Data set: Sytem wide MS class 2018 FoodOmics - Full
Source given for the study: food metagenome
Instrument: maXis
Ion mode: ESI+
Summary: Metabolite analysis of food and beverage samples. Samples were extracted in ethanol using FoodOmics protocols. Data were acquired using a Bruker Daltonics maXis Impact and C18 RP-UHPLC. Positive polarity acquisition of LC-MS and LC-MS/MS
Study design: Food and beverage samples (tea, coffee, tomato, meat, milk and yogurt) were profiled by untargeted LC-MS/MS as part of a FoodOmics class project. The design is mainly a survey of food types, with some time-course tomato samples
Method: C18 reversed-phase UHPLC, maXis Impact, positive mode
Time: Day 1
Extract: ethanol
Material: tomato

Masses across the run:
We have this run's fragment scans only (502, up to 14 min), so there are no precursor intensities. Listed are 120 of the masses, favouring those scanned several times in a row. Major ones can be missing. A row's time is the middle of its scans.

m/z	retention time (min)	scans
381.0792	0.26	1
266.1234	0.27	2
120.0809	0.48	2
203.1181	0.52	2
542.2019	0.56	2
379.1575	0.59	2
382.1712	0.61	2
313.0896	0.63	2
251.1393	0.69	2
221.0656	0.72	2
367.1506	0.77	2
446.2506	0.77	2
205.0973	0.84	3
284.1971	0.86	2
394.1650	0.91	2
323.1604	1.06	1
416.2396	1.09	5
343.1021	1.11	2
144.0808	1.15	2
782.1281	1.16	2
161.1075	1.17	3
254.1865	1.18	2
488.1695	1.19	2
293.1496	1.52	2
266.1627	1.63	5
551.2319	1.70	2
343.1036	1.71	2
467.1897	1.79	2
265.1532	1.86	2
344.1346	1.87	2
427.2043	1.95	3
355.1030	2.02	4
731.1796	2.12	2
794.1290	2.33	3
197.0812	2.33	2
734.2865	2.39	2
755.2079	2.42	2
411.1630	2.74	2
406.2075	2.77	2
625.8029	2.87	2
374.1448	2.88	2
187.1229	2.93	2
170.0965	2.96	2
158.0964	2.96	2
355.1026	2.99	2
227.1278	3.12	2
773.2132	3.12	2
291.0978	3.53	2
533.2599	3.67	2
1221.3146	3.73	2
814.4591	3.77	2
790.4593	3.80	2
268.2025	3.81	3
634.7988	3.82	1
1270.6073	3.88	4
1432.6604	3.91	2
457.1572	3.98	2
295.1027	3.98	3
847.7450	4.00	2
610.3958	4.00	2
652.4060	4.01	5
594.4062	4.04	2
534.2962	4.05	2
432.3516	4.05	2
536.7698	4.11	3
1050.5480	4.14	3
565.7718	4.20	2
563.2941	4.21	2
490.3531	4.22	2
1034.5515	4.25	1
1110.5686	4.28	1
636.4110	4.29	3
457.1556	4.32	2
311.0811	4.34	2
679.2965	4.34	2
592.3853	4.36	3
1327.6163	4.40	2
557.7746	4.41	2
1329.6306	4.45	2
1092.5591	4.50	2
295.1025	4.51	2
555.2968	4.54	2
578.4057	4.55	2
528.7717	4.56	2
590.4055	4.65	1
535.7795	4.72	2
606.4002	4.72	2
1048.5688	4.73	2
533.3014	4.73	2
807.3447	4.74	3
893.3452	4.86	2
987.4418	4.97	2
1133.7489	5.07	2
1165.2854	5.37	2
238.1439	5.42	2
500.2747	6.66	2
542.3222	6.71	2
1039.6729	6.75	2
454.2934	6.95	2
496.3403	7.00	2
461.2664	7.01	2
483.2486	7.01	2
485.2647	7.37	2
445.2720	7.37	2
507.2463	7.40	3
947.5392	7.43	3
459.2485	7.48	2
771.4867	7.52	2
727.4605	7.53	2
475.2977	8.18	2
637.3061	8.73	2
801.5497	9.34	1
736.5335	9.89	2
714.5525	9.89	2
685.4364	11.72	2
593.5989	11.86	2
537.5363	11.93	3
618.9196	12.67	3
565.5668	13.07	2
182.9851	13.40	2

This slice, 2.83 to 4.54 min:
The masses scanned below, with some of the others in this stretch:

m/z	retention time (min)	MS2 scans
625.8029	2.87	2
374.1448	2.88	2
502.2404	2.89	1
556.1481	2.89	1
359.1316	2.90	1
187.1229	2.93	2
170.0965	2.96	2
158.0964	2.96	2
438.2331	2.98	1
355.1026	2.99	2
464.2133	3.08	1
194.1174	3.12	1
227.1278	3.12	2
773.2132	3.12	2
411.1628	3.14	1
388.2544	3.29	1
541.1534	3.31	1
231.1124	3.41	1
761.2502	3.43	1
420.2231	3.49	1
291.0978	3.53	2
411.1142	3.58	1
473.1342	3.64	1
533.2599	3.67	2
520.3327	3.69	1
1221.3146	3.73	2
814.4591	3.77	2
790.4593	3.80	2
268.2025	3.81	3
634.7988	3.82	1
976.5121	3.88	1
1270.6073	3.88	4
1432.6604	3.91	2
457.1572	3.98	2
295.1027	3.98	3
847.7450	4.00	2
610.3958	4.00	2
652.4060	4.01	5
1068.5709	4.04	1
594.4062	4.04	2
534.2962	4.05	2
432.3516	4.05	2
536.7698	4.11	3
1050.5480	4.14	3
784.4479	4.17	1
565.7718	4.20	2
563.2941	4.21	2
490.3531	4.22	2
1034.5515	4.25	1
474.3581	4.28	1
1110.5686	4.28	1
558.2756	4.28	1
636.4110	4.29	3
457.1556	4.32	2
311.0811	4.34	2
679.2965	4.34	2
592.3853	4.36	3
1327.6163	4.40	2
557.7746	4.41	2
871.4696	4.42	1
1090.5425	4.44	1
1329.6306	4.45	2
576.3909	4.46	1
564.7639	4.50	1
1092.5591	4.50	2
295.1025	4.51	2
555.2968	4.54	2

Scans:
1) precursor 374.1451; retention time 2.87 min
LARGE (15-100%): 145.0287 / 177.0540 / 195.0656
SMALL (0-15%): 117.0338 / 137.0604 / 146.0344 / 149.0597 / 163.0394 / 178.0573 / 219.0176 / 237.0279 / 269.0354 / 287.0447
[M+NH4]+ of C16H20O9; a weak lead is COc1cc(C=CC(=O)O)ccc1OC1OC(CO)C(O)C(O)C1O or something close to it. Estimated probability 0.53.
Chance of each structure for C16H20O9 [M+NH4]+:
COc1cc(C=CC(=O)O)ccc1OC1OC(CO)C(O)C(O)C1O, p=0.48
Feruloyl Hexoside, COc1cc(C=CC(=O)OC2OC(CO)C(O)C(O)C2O)ccc1O, p=0.12
not listed, p=0.40
Peak assignments:
195.0656 C10H11O4+
177.0540 C10H9O3+
149.0597 C9H9O2+
145.0287 C9H5O2+

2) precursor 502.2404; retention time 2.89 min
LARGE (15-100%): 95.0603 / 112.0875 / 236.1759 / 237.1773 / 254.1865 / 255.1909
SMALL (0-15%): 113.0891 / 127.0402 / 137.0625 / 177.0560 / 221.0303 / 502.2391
Ion formula probably C22H36N3O10+. Estimated probability 0.50.
Peak assignments:
502.2391 C22H36N3O10+ precursor
254.1865 C13H24N3O2+
236.1759 C13H22N3O+
112.0875 C5H10N3+
95.0603 C5H7N2+

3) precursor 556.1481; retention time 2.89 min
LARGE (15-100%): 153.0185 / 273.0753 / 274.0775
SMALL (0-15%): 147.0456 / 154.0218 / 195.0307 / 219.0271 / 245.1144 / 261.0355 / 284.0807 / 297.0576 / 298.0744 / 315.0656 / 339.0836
Ion formula probably C24H30NO12S+. Estimated probability 0.69.
Chance of each structure for C24H29NO12S [M+H]+:
NC(CSC(CC(=O)c1c(O)cc(OC2OC(CO)C(O)C(O)C2O)cc1O)c1ccc(O)cc1)C(=O)O (in silico), p=0.11
not listed, p=0.89
Peak assignments:
297.0576 C17H13O3S+
273.0753 C15H13O5+
153.0185 C7H5O4+

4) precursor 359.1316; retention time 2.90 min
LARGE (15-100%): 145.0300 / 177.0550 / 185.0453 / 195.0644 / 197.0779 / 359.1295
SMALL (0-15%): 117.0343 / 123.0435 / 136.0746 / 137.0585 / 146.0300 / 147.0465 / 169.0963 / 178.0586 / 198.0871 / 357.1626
Ion C14H24NaO9+, likely [M+Na]+ of C14H24O9; structure open. This scan alone may not settle the call. Estimated probability 0.92.
Peak assignments:
359.1295 C14H24NaO9+ precursor
197.0779 C8H14NaO4+
195.0644 C10H11O4+
185.0453 C8H9O5+
177.0550 C10H9O3+
123.0435 C7H7O2+
117.0343 C8H5O+

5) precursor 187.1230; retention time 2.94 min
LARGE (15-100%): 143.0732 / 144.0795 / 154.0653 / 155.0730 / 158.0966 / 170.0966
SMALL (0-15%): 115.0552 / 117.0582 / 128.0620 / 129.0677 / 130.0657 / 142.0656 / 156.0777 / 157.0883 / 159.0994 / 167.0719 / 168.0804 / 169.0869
Tentatively Tetrahydroharman, CC1NCCc2c1[nH]c1ccccc21 (C12H14N2, [M+H]+). Estimated probability 0.63.
Chance of each structure for C12H14N2 [M+H]+:
Tetrahydroharman, CC1NCCc2c1[nH]c1ccccc21, p=0.63
1-methyl-2,3,4,5-tetrahydro-1H-pyrido[4,3-b]indole, CC1NCCc2[nH]c3ccccc3c21, p=0.06
not listed, p=0.31
Peak assignments:
170.0966 C12H12N+ (loss of NH3)
158.0966 C11H12N+ (loss of CH3N)
155.0730 C11H9N+•
143.0732 C10H9N+•
142.0656 C10H8N+ (loss of C2H7N)
130.0657 C9H8N+ (loss of C3H7N)
128.0620 C10H8+•
115.0552 C9H7+ (loss of C3H8N2)

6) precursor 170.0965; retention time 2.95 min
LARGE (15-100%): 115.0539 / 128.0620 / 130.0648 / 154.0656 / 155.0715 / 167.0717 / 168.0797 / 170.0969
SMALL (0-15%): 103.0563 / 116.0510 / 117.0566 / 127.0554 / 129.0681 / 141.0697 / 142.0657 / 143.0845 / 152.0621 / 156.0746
Appears at about the same time as scan 5, and together they fit one molecule, C12H14N2, as [M+H]+ there and [M+H-NH3]+ here. So this ion is probably C12H12N+.
Peak assignments:
170.0969 C12H12N+ precursor
154.0656 C11H8N+ (loss of CH4)
152.0621 C12H8+•
142.0657 C10H8N+ (loss of C2H4)
141.0697 C11H9+ (loss of CH3N)
130.0648 C9H8N+ (loss of C3H4)
128.0620 C10H8+•
115.0539 C9H7+ (loss of C3H5N)

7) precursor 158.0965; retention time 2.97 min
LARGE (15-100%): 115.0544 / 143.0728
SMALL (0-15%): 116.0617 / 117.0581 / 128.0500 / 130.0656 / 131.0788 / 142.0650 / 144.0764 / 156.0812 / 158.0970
The ion is C11H12N+. May be an in-source fragment. Estimated probability 1.00.
Peak assignments:
158.0970 C11H12N+ precursor
143.0728 C10H9N+•
142.0650 C10H8N+ (loss of CH4)
130.0656 C9H8N+ (loss of C2H4)
128.0500 C9H6N+ (loss of C2H6)
115.0544 C9H7+ (loss of C2H5N)

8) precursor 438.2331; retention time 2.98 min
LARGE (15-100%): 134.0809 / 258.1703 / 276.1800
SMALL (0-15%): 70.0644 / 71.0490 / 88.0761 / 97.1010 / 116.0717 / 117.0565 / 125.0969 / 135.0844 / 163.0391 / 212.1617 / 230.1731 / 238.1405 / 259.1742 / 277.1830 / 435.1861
Ion formula probably C19H36NO10+. Estimated probability 0.82. Class: Fatty Acyls.
Peak assignments:
276.1800 C13H26NO5+
258.1703 C13H24NO4+
163.0391 C9H7O3+
134.0809 C5H12NO3+
125.0969 C8H13O+
97.1010 C7H13+

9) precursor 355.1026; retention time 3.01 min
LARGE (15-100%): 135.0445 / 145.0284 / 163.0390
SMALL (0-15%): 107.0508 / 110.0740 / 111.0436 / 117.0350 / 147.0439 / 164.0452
[M+H]+, C16H18O9, C1C(OC(=O)C=Cc2ccc(O)c(O)c2)C(O)C(O)CC1(O)C(=O)O, Chlorogenic Acid [level 2] The isomer Cryptochlorogenic acid (O=C(C=Cc1ccc(O)c(O)c1)OC1C(O)CC(O)(C(=O)O)CC1O) fits about as well. Belongs to Organooxygen compounds.
Peak assignments:
163.0390 C9H7O3+
145.0284 C9H5O2+
135.0445 C8H7O2+

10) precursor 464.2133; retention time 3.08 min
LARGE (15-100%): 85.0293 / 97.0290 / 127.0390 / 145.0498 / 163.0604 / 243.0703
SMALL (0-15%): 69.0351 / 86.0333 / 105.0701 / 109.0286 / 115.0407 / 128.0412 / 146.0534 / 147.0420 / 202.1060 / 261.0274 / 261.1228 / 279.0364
[M+NH4]+ of C20H30O11; a weak lead is OCC1OC(OCC2OC(OCCc3ccccc3)C(O)C(O)C2O)C(O)C(O)C1O or something close to it. Estimated probability 0.52.
Chance of each structure for C20H30O11 [M+NH4]+:
OCC1OC(OCC2OC(OCCc3ccccc3)C(O)C(O)C2O)C(O)C(O)C1O, p=0.26
Phenethyl sophoroside, OCC1OC(OC2C(OCCc3ccccc3)OC(CO)C(O)C2O)C(O)C(O)C1O, p=0.05
CC(OC1OC(COC2OC(CO)C(O)C(O)C2O)C(O)C(O)C1O)c1ccccc1, p=0.03
not listed, p=0.66
Peak assignments:
243.0703 C7H15O9+
163.0604 C6H11O5+
145.0498 C6H9O4+
127.0390 C6H7O3+
109.0286 C6H5O2+
105.0701 C8H9+
97.0290 C5H5O2+
85.0293 C4H5O2+

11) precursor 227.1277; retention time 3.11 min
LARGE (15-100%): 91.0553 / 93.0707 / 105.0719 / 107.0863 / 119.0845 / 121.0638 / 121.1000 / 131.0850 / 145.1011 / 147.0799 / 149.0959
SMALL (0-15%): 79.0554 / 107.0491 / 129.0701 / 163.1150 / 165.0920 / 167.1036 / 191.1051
Level 2: 12-hydroxyjasmonic acid | C12H18O4 | [M+H]+ | O=C(O)CC1CCC(=O)C1CC=CCCO. Belongs to Lipids and lipid-like molecules > Fatty Acyls.
Peak assignments:
165.0920 C10H13O2+ (loss of C2H6O2)
149.0959 C10H13O+ (loss of C2H6O3)
147.0799 C10H11O+
145.1011 C11H13+
131.0850 C10H11+
129.0701 C10H9+
107.0863 C8H11+
107.0491 C7H7O+
93.0707 C7H9+

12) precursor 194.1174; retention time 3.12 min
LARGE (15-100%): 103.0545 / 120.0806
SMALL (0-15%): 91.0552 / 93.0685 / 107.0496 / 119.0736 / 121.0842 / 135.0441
Tentatively Ethyl L-phenylalanate, CCOC(=O)C(N)Cc1ccccc1 (C11H15NO2, [M+H]+). Estimated probability 0.63. Class: Carboxylic acids and derivatives.
Chance of each structure for C11H15NO2 [M+H]+:
Ethyl L-phenylalanate, CCOC(=O)C(N)Cc1ccccc1, p=0.63
not listed, p=0.37
Peak assignments:
135.0441 C8H7O2+ (loss of C3H9N)
120.0806 C8H10N+ (loss of C3H6O2)
107.0496 C7H7O+ (loss of C4H9NO)
103.0545 C8H7+ (loss of C3H9NO2)

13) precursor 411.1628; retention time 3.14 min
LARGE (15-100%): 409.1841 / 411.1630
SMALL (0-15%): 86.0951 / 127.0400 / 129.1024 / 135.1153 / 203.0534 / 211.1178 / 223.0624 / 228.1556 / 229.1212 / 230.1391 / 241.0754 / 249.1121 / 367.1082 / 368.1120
Ion C18H28NaO9+, likely [M+Na]+ of C18H28O9; structure open.

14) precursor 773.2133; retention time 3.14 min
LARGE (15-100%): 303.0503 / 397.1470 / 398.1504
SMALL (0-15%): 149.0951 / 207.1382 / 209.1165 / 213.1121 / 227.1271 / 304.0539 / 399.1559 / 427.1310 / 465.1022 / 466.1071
Ion formula probably C33H41O21+.

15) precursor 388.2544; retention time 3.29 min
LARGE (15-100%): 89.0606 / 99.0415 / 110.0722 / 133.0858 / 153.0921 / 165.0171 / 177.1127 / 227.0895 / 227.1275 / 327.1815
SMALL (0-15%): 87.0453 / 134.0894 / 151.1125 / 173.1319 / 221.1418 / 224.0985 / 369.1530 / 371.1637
Likely Octaethylene glycol, OCCOCCOCCOCCOCCOCCOCCOCCO (C16H34O9, [M+NH4]+). Estimated probability 0.71.
Chance of each structure for C16H34O9 [M+NH4]+:
Octaethylene glycol, OCCOCCOCCOCCOCCOCCOCCOCCO, p=0.71
not listed, p=0.29
Peak assignments:
177.1127 C8H17O4+ (*CCOCCOCCOCCO)
173.1319 C13H17+
151.1125 C10H15O+
133.0858 C6H13O3+ (*CCOCCOCCO)
89.0606 C4H9O2+ (*CCOCCO)

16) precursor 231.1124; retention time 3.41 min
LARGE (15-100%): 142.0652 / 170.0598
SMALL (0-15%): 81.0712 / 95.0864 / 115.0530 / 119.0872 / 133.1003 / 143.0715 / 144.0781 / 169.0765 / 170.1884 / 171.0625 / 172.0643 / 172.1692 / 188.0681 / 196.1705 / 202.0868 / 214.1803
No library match. Tentative formulas, best first: C13H15N2O2+ 0.32. Small ions: 142.0652 C10H8N+.

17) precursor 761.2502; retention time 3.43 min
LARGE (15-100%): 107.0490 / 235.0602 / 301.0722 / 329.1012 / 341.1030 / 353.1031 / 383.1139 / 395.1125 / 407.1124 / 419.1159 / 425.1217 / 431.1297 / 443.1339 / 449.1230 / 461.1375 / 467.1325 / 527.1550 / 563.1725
Ion C33H45O20+, likely [M+H]+ of C33H44O20; structure open.

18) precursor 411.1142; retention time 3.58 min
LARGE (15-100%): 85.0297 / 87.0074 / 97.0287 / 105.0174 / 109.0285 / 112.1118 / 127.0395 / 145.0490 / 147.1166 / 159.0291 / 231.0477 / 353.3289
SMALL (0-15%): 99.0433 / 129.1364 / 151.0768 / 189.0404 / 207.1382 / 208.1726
Ion formula probably C15H23O13+. Estimated probability 0.80.
Chance of each structure for C15H24O14 [M+H-H2O]+:
O=C(O)CC(=O)OCC1OC(OC2C(CO)OC(O)C(O)C2O)C(O)C(O)C1O (in silico), p=0.11
O=C(O)CC(=O)OCC1OC(OCC2OC(O)C(O)C(O)C2O)C(O)C(O)C1O (in silico), p=0.06
not listed, p=0.83
Peak assignments:
189.0404 C7H9O6+
159.0291 C6H7O5+
147.1166 C11H15+
145.0490 C6H9O4+
127.0395 C6H7O3+
109.0285 C6H5O2+
105.0174 C3H5O4+
99.0433 C5H7O2+
97.0287 C5H5O2+
87.0074 C3H3O3+

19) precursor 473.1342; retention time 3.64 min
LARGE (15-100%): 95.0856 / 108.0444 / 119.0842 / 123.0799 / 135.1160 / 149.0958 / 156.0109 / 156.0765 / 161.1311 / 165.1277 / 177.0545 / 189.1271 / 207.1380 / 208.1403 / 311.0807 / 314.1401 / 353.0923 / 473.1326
Ion C18H25N4O9S+, likely [M+H]+ of C18H24N4O9S; structure open. This scan alone may not settle the call. Estimated probability 0.89.
Chance of each structure for C18H24N4O9S [M+H]+:
COc1cc(NS(=O)(=O)c2ccc(NC3OC(CO)C(O)C(O)C3O)cc2)nc(OC)n1 (in silico), p=0.15
not listed, p=0.85
Peak assignments:
473.1326 C18H25N4O9S+ precursor
353.0923 C14H17N4O5S+
314.1401 C13H22N4O3S+•
311.0807 C12H15N4O4S+
207.1380 C13H19O2+
189.1271 C13H17O+
177.0545 C10H9O3+
165.1277 C11H17O+
156.0765 C6H10N3O2+
156.0109 C6H6NO2S+
149.0958 C10H13O+
135.1160 C10H15+
123.0799 C8H11O+
108.0444 C6H6NO+
95.0856 C7H11+

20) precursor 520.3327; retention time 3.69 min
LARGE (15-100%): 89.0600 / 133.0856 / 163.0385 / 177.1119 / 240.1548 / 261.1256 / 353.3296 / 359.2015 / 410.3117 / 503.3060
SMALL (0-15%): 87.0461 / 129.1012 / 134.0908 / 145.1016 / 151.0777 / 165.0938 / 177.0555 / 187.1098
Likely undecaethylene glycol, OCCOCCOCCOCCOCCOCCOCCOCCOCCOCCOCCO (C22H46O12, [M+NH4]+). Estimated probability 0.71. Class: Organooxygen compounds.
Chance of each structure for C22H46O12 [M+NH4]+:
undecaethylene glycol, OCCOCCOCCOCCOCCOCCOCCOCCOCCOCCOCCO, p=0.71
not listed, p=0.29
Peak assignments:
503.3060 C22H47O12+ (loss of NH3)
410.3117 C20H44NO7+
177.1119 C8H17O4+ (*CCOCCOCCOCCO)
177.0555 C10H9O3+
163.0385 C9H7O3+
145.1016 C11H13+
133.0856 C6H13O3+ (*CCOCCOCCO)
89.0600 C4H9O2+ (*CCOCCO)

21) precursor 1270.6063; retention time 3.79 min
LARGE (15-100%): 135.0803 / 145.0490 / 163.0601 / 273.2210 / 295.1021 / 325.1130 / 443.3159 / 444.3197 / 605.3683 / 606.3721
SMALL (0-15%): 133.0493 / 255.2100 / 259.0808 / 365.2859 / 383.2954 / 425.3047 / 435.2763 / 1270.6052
The ion is C58H96NO29+. Estimated probability 0.95. Class: Steroids and steroid derivatives.
Peak assignments:
1270.6052 C58H96NO29+ precursor
443.3159 C28H43O4+
425.3047 C28H41O3+
383.2954 C26H39O2+
325.1130 C12H21O10+
295.1021 C11H19O9+
273.2210 C19H29O+
259.0808 C11H15O7+
255.2100 C19H27+
163.0601 C6H11O5+
145.0490 C6H9O4+
135.0803 C9H11O+
133.0493 C5H9O4+

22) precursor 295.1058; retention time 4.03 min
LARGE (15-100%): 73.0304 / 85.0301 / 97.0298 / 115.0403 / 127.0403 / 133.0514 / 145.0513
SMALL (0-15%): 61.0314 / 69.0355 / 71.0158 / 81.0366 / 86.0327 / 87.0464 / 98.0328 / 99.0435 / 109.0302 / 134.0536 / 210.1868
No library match. Formula: undetermined. Small ions: 145.0513 C7H5N4+, 133.0514 C6H5N4+.

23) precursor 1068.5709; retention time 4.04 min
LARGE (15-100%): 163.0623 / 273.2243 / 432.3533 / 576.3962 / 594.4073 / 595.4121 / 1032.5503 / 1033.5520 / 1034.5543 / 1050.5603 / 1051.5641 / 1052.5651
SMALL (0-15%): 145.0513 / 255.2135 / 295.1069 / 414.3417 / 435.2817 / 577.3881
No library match. Formula: undetermined. Precursor loses H2O to 1050.5603, 2 H2O to 1032.5503. Small ions: 145.0513 C7H5N4+.

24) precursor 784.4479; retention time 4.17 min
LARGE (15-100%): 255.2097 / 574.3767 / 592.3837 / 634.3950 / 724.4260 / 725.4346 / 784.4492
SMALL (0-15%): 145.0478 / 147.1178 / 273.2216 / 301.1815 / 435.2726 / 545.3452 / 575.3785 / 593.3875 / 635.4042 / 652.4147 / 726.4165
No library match. Formula: undetermined. Precursor loses C2H4O2 to 724.4260.

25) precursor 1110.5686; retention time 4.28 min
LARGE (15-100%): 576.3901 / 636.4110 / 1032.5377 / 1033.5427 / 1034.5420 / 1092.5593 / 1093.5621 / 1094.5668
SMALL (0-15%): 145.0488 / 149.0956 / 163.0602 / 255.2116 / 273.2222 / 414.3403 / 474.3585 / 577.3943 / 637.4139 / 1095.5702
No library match. Formula: undetermined. Precursor loses H2O to 1092.5593. Small ions: 163.0602 C6H11O5+.

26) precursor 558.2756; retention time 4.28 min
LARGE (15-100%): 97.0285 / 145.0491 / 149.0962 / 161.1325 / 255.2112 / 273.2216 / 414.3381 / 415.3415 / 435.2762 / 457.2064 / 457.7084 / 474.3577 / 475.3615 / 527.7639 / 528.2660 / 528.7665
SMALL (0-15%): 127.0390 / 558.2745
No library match. Formula: undetermined. Small ions: 161.1325 C12H17+, 149.0962 C10H13O+, 127.0390 C6H7O3+, 97.0285 C5H5O2+.

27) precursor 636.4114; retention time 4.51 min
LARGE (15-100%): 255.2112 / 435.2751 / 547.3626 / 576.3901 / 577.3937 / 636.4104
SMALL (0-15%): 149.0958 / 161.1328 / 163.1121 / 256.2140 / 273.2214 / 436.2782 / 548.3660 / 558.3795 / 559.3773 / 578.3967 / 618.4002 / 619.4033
Ion C35H58NO9+, likely [M+H]+ of C35H57NO9; structure open. Estimated probability 0.95.
Chance of each structure for C35H57NO9 [M+H]+:
CC(=O)OC1CC(C)CNC12OC1CC3C4CCC5CC(OC6OC(CO)C(O)C(O)C6O)CCC5(C)C4CCC3(C)C1C2C (in silico), p=0.19
not listed, p=0.81
Peak assignments:
636.4104 C35H58NO9+ precursor
618.4002 C35H56NO8+ (loss of H2O)
576.3901 C33H54NO7+ (loss of C2H4O2)
558.3795 C33H52NO6+ (loss of C2H6O3)
547.3626 C32H51O7+ (loss of C3H7NO2)
435.2751 C25H39O6+
273.2214 C19H29O+
255.2112 C19H27+
163.1121 C11H15O+
161.1328 C12H17+
149.0958 C10H13O+

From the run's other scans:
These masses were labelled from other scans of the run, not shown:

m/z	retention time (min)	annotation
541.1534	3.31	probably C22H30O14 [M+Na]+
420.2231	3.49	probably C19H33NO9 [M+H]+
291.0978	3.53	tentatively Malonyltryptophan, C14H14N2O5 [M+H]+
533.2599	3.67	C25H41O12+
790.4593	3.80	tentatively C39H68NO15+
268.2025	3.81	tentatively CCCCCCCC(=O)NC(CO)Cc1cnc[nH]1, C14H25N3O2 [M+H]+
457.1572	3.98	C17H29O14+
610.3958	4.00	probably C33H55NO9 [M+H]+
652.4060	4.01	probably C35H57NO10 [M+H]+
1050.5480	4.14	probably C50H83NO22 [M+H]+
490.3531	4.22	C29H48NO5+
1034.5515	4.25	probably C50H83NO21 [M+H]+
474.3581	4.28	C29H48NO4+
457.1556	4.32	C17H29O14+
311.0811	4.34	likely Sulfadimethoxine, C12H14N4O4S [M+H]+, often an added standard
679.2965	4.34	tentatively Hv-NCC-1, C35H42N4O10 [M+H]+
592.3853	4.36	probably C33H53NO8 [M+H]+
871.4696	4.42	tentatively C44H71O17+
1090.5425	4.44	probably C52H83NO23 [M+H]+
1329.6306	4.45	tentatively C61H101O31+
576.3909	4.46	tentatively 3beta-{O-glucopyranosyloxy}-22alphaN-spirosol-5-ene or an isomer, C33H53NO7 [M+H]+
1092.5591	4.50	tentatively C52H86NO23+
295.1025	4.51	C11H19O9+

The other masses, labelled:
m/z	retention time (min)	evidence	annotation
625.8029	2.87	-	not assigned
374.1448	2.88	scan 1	tentatively COc1cc(C=CC(=O)O)ccc1OC1OC(CO)C(O)C(O)C1O or an isomer, C16H20O9 [M+NH4]+
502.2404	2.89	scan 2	tentatively C22H36N3O10+
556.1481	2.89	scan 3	tentatively C24H30NO12S+
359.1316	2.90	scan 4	probably C14H24O9 [M+Na]+
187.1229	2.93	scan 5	tentatively Tetrahydroharman, C12H14N2 [M+H]+
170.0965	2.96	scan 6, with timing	probably [M+H-NH3]+ of the molecule that gives 187.1229 (tentatively Tetrahydroharman)
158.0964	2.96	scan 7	C11H12N+
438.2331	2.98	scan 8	tentatively C19H36NO10+
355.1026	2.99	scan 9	putatively Chlorogenic Acid or an isomer, C16H18O9 [M+H]+
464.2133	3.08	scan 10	tentatively OCC1OC(OCC2OC(OCCc3ccccc3)C(O)C(O)C2O)C(O)C(O)C1O or an isomer, C20H30O11 [M+NH4]+
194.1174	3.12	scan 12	tentatively Ethyl L-phenylalanate, C11H15NO2 [M+H]+
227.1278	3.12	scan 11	putatively 12-hydroxyjasmonic acid, C12H18O4 [M+H]+
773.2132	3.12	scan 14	tentatively C33H41O21+
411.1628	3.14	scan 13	probably C18H28O9 [M+Na]+
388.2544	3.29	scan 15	likely Octaethylene glycol, C16H34O9 [M+NH4]+, usually a lab contaminant
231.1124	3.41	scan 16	not assigned
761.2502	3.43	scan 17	probably C33H44O20 [M+H]+
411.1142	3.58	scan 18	tentatively C15H23O13+
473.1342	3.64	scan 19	probably C18H24N4O9S [M+H]+
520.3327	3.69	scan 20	likely undecaethylene glycol, C22H46O12 [M+NH4]+, usually a lab contaminant
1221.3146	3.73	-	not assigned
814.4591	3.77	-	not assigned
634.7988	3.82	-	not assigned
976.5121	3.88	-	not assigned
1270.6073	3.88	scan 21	C58H96NO29+
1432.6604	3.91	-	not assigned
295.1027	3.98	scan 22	not assigned
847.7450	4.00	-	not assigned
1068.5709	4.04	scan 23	not assigned
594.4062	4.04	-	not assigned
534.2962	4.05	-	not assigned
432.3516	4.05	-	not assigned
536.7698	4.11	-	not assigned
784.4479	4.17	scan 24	not assigned
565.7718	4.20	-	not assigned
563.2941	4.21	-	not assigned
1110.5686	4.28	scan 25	not assigned
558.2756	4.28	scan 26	not assigned
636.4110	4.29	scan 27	probably C35H57NO9 [M+H]+
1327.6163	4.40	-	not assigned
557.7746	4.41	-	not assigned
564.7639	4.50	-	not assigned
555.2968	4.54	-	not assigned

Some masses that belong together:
- At 2.93 min, 2 masses probably come from one molecule, tentatively Tetrahydroharman (C12H14N2): 187.1229 [M+H]+ and 170.0965 [M+H-NH3]+.